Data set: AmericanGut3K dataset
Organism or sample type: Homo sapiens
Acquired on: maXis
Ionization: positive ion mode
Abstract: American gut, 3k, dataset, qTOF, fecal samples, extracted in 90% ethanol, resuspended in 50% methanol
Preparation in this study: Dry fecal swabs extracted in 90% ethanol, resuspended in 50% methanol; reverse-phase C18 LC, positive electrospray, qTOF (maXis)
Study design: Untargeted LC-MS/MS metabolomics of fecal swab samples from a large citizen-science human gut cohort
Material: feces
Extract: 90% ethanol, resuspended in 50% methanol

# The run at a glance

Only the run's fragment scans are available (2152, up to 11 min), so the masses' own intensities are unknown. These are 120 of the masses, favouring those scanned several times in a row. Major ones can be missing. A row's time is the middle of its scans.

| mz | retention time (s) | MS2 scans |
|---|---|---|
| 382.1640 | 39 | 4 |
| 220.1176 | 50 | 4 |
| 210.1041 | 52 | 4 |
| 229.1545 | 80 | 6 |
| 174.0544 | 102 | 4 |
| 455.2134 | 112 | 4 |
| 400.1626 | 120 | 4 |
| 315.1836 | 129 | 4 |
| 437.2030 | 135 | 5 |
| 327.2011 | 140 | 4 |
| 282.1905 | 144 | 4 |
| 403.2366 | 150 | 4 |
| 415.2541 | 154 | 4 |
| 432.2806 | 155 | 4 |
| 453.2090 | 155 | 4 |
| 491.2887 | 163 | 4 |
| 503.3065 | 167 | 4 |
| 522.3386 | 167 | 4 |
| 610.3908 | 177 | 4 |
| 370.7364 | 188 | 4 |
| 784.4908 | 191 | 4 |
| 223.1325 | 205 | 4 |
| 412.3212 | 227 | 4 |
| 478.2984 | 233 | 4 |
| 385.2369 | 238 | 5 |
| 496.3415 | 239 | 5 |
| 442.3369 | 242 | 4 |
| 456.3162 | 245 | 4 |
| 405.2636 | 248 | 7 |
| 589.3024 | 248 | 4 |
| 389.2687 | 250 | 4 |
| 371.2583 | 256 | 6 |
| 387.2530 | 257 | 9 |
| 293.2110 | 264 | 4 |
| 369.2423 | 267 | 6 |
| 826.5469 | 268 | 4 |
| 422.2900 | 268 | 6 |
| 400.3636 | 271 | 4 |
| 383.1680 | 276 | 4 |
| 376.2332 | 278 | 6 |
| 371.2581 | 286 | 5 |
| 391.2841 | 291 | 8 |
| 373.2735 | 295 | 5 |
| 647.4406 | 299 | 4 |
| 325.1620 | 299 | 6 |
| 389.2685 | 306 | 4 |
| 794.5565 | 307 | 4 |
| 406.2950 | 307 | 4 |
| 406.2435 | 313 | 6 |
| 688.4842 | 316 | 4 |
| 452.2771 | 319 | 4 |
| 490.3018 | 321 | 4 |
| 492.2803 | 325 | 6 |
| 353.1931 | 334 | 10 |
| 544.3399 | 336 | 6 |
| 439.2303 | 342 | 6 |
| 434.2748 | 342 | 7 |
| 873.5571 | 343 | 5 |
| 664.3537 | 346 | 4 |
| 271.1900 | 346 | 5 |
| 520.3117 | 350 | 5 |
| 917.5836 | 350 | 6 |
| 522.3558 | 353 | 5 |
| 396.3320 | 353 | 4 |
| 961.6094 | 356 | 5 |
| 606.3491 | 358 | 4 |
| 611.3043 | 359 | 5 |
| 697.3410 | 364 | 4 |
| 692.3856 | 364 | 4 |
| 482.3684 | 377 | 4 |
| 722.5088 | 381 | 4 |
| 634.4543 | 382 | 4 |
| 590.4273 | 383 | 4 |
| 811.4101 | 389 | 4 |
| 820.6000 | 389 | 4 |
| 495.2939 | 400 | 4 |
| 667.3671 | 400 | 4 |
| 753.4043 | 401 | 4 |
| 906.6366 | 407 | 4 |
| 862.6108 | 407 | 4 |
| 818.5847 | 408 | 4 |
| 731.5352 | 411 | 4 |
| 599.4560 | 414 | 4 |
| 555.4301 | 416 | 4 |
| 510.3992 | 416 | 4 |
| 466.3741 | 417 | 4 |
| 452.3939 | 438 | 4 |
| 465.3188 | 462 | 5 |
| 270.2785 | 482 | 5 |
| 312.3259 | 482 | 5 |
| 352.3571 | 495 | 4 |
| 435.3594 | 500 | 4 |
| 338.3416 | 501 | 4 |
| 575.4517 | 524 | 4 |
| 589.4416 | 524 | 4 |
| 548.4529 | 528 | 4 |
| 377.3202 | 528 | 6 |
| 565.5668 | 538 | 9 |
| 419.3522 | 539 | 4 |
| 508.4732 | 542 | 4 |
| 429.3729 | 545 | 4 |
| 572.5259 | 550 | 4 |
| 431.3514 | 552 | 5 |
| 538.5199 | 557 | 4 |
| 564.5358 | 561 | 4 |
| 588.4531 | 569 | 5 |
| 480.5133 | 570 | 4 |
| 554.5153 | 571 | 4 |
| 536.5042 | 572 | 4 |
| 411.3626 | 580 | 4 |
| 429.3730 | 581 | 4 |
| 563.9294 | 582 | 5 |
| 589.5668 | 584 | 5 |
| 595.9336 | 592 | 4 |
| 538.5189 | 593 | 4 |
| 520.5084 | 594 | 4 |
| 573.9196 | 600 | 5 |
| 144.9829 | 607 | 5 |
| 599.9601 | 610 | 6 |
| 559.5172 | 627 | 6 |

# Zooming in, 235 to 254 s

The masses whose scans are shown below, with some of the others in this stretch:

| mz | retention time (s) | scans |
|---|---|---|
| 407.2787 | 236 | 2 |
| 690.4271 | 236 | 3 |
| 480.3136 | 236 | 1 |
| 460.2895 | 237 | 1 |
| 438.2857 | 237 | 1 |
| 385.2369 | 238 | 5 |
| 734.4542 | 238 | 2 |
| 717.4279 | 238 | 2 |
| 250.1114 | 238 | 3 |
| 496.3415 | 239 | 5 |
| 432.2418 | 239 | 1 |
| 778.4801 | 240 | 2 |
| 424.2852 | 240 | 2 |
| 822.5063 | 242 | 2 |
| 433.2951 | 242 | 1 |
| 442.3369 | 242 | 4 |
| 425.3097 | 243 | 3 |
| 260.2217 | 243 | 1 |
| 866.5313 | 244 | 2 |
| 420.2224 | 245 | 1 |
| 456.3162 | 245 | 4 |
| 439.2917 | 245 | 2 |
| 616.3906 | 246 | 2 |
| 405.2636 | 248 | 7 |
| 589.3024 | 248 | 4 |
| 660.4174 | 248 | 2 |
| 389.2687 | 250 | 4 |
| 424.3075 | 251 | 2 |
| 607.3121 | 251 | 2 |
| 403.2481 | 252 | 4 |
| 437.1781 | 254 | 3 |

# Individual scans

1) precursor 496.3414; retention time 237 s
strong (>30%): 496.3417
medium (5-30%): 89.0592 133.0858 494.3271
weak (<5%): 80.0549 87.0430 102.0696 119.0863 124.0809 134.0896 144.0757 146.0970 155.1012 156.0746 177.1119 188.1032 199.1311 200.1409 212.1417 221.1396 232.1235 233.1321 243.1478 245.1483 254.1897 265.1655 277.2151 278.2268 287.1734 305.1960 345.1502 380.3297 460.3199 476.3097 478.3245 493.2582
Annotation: Best ion formula, uncertain: C31H46NO4+. The call may need more than this one scan.
Annotated peaks: 496.3417: C31H46NO4+ precursor; 460.3199: C31H42NO2+ (loss of 2 H2O); 380.3297: C27H42N+ (loss of C4H4O4); 277.2151: C18H29O2+; 265.1655: C15H23NO3+•; 254.1897: C18H24N+; 233.1321: C18H17+; 212.1417: C15H18N+; 146.0970: C10H12N+; 87.0430: C4H7O2+

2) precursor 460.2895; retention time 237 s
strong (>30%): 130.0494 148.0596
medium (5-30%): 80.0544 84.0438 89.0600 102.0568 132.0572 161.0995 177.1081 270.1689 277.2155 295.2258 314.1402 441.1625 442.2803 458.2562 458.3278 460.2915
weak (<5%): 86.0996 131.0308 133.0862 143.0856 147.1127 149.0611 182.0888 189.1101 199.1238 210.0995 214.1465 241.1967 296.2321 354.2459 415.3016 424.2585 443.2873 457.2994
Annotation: Best ion formula, uncertain: C23H42NO8+.
Annotated peaks: 460.2915: C23H42NO8+ precursor; 442.2803: C23H40NO7+ (loss of H2O); 295.2258: C18H31O3+ (loss of C5H11NO5); 277.2155: C18H29O2+ (loss of C5H13NO6); 270.1689: C14H24NO4+ (loss of C9H18O4); 148.0596: C5H10NO4+; 133.0862: C6H13O3+; 130.0494: C5H8NO3+; 89.0600: C4H9O2+; 84.0438: C4H6NO+

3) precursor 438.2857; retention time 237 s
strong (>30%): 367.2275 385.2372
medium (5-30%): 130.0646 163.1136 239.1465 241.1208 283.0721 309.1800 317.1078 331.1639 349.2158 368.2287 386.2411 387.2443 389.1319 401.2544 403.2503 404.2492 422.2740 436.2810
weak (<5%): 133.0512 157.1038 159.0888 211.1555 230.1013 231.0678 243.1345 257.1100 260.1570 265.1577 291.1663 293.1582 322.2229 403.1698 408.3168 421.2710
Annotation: Ion formula C24H40NO6+; adduct and structure open. Class: Steroids and steroid derivatives.
Annotated peaks: 385.2372: C24H33O4+ (loss of 2 H2O + NH3); 367.2275: C24H31O3+; 349.2158: C24H29O2+; 322.2229: C15H32NO6+ (loss of C9H8)

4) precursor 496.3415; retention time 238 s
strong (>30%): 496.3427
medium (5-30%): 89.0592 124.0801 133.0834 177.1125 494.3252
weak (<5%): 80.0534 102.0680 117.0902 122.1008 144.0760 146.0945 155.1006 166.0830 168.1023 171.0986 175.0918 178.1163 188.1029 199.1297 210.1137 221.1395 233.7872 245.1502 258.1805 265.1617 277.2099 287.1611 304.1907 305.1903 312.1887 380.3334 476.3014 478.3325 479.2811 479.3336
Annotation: Best ion formula, uncertain: C31H46NO4+. The call may need more than this one scan.

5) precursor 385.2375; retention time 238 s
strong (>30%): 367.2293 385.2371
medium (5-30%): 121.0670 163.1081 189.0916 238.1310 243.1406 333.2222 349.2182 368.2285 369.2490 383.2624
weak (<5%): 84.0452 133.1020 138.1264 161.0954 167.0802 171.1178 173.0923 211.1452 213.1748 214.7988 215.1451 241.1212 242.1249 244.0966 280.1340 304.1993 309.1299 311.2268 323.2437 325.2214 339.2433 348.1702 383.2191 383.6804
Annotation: Ion formula C24H33O4+; adduct and structure open. A better scan would help confirm this.

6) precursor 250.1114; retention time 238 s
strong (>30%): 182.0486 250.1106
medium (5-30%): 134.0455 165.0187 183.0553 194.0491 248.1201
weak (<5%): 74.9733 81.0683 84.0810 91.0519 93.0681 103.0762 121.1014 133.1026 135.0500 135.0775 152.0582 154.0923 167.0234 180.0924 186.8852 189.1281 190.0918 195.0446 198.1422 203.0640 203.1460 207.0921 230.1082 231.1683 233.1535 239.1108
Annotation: Best ion formula, uncertain: C11H16N5S+. A better scan would help confirm this.
Possible structures for C11H15N5S [M+H]+ (probability): 0.17 N-(3-methylbut-2-enyl)-2-methylsulfanyl-7H-purin-6-amine, CSc1nc(NCC=C(C)C)c2[nH]cnc2n1; 0.83 something else
Annotated peaks: 250.1106: C11H16N5S+ precursor; 194.0491: C7H8N5S+ (loss of C4H8); 182.0486: C6H8N5S+ (loss of C5H8); 134.0455: C5H4N5+ (loss of C6H12S)

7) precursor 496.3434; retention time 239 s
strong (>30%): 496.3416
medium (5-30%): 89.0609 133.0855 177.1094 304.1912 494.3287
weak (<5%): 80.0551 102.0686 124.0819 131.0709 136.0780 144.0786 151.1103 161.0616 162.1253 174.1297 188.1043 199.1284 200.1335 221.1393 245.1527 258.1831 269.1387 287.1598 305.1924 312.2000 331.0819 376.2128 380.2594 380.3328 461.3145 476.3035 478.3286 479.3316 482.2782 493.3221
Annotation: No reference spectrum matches. No confident formula. By mass alone: 131.0709 C6H11O3+.

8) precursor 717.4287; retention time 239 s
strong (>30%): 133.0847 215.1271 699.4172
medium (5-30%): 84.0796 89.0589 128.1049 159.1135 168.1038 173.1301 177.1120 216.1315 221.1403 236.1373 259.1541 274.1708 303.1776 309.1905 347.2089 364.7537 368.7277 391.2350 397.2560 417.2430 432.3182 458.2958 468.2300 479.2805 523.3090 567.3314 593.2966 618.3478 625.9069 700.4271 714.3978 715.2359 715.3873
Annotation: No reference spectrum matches. No confident formula. Losses from the precursor: H2O to 699.4172. By mass alone: 89.0589 C4H9O2+, 84.0796 C5H10N+.

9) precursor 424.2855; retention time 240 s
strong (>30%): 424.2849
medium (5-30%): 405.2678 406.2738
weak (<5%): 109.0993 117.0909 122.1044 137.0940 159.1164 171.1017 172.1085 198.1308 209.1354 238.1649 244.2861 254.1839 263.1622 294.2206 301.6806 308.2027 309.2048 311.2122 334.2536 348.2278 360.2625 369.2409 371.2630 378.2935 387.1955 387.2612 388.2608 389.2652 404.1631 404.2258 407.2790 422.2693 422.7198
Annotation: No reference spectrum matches. Candidate ion formulas, none certain: C27H38NO3+ 0.92. The first would be C27H37NO3 as [M+H]+. If C27H38NO3+: fragments: 406.2738 C27H36NO2+, 388.2608 C27H34NO+, 369.2409 C24H33O3+, 334.2536 C24H32N+, 294.2206 C21H28N+, 263.1622 C16H23O3+, 171.1017 C9H15O3+, 159.1164 C12H15+, 117.0909 C6H13O2+. Losses from the precursor: H2O to 406.2738.

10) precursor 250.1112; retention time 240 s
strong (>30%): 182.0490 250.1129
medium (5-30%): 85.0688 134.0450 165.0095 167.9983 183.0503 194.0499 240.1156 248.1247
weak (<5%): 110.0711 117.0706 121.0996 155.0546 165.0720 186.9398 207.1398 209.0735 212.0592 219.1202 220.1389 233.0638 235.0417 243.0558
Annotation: Best ion formula, uncertain: C11H16N5S+. A better scan would help confirm this.
Possible structures for C11H15N5S [M+H]+ (probability): 0.17 N-(3-methylbut-2-enyl)-2-methylsulfanyl-7H-purin-6-amine, CSc1nc(NCC=C(C)C)c2[nH]cnc2n1; 0.83 something else
Annotated peaks: 250.1129: C11H16N5S+ precursor; 194.0499: C7H8N5S+ (loss of C4H8); 182.0490: C6H8N5S+ (loss of C5H8); 134.0450: C5H4N5+ (loss of C6H12S)

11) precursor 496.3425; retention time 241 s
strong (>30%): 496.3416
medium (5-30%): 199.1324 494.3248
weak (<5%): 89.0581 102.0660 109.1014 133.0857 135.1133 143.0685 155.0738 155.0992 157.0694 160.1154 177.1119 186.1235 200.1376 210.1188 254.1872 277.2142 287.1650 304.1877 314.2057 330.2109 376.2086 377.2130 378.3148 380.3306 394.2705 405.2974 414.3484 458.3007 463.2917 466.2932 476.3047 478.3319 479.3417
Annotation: Best ion formula, uncertain: C31H46NO4+. The call may need more than this one scan.

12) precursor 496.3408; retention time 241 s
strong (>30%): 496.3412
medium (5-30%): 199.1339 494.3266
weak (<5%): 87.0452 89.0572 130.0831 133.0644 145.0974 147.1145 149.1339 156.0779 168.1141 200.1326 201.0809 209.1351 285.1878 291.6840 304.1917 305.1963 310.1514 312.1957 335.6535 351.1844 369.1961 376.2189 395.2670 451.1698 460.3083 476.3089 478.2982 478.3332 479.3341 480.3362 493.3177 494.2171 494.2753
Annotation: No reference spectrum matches. Candidate ion formulas, none certain: C31H46NO4+ 0.88. The first would be C31H45NO4 as [M+H]+. If C31H46NO4+: fragment formulas: 478.3332 C31H44NO3+, 312.1957 C20H26NO2+, 304.1917 C18H26NO3+, 133.0644 C9H9O+.

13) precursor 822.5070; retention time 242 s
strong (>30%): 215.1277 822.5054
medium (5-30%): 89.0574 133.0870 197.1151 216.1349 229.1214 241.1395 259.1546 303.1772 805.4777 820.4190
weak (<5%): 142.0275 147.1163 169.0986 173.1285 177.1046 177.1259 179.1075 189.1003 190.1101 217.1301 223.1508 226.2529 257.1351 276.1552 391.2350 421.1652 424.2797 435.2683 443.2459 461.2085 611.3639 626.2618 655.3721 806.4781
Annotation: C37H76NO18+; most likely C37H72O18 as [M+NH4]+. No structure assigned. A better scan would help confirm this.
Possible structures for C37H72O18 [M+NH4]+ (probability): 0.14 O=C(O)CCCCCCCC(=O)OCCOCCOCCOCCOCCOCCOCCOCCOCCOCCOCCOCCOCCOCCO (in silico); 0.86 something else
Annotated peaks: 822.5054: C37H76NO18+ precursor; 805.4777: C37H73O18+ (loss of NH3); 443.2459: C19H39O11+; 435.2683: C32H35O+; 421.1652: C25H25O6+; 259.1546: C13H23O5+; 229.1214: C15H17O2+; 226.2529: C15H32N+; 215.1277: C11H19O4+; 177.1259: C12H17O+; 147.1163: C11H15+

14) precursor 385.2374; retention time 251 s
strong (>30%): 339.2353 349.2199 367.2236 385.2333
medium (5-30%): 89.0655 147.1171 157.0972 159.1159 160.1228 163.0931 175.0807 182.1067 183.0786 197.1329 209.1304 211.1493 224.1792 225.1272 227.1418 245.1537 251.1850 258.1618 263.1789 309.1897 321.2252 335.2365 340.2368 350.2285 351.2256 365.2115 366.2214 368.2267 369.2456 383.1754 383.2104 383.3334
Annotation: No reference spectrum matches. No confident formula. By mass alone: 159.1159 C12H15+, 147.1171 C11H15+.

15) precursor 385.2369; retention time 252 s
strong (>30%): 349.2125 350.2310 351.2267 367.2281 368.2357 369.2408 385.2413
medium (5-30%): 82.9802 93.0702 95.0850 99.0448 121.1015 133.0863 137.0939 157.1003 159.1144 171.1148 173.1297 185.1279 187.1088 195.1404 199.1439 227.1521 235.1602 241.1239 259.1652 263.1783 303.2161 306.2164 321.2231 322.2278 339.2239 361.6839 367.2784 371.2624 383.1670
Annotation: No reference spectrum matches. No confident formula. By mass alone: 157.1003 C12H13+, 133.0863 C6H13O3+, 121.1015 C9H13+, 99.0448 C5H7O2+, 95.0850 C7H11+, 93.0702 C7H9+.

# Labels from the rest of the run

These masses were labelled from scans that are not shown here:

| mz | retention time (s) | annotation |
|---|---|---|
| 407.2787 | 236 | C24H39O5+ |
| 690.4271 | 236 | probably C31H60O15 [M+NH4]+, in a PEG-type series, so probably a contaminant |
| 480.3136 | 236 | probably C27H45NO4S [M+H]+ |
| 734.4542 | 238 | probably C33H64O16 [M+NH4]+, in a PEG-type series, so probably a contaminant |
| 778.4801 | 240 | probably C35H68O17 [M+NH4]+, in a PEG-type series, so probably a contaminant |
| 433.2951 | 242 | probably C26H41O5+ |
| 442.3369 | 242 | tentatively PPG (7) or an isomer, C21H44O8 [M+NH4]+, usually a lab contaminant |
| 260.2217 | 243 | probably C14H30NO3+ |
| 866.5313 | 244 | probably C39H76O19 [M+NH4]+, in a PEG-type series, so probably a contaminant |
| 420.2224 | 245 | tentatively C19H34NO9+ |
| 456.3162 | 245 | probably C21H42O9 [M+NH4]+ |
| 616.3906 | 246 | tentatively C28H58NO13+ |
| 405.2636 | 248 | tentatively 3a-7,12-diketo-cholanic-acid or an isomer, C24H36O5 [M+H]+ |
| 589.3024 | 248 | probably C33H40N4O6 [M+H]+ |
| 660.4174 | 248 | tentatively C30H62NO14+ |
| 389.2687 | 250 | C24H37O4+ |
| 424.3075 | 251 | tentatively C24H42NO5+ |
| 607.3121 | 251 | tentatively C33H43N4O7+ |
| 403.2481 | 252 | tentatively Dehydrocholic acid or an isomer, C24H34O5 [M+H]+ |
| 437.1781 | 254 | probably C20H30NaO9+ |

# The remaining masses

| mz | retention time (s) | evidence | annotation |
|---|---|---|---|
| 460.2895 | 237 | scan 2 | tentatively C23H42NO8+ |
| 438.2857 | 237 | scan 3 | C24H40NO6+ |
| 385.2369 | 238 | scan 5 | probably C24H33O4+ |
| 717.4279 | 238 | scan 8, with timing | probably [M+H]+ of the molecule that gives 734.4542 (C33H64O16), in a PEG-type series, so probably a contaminant |
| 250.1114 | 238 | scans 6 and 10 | tentatively C11H16N5S+ |
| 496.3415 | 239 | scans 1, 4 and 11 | tentatively C31H46NO4+ |
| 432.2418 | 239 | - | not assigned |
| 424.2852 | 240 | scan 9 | not assigned |
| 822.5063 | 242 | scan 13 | probably C37H72O18 [M+NH4]+, in a PEG-type series, so probably a contaminant |
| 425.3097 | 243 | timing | probably [M+H]+ of the molecule that gives 442.3369 (tentatively PPG (7) or an isomer), usually a lab contaminant |
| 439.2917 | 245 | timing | probably [M+H]+ of the molecule that gives 456.3162 (C21H42O9) |

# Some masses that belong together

- At 238 s, 2 masses probably come from one molecule, C33H64O16, in a PEG-type series, so probably a contaminant: 734.4542 [M+NH4]+ and 717.4279 [M+H]+.
- At 242 s, 2 masses probably come from one molecule, tentatively PPG (7) or an isomer (C21H44O8), usually a lab contaminant: 442.3369 [M+NH4]+ and 425.3097 [M+H]+.
- At 245 s, 2 masses probably come from one molecule, C21H42O9: 456.3162 [M+NH4]+ and 439.2917 [M+H]+.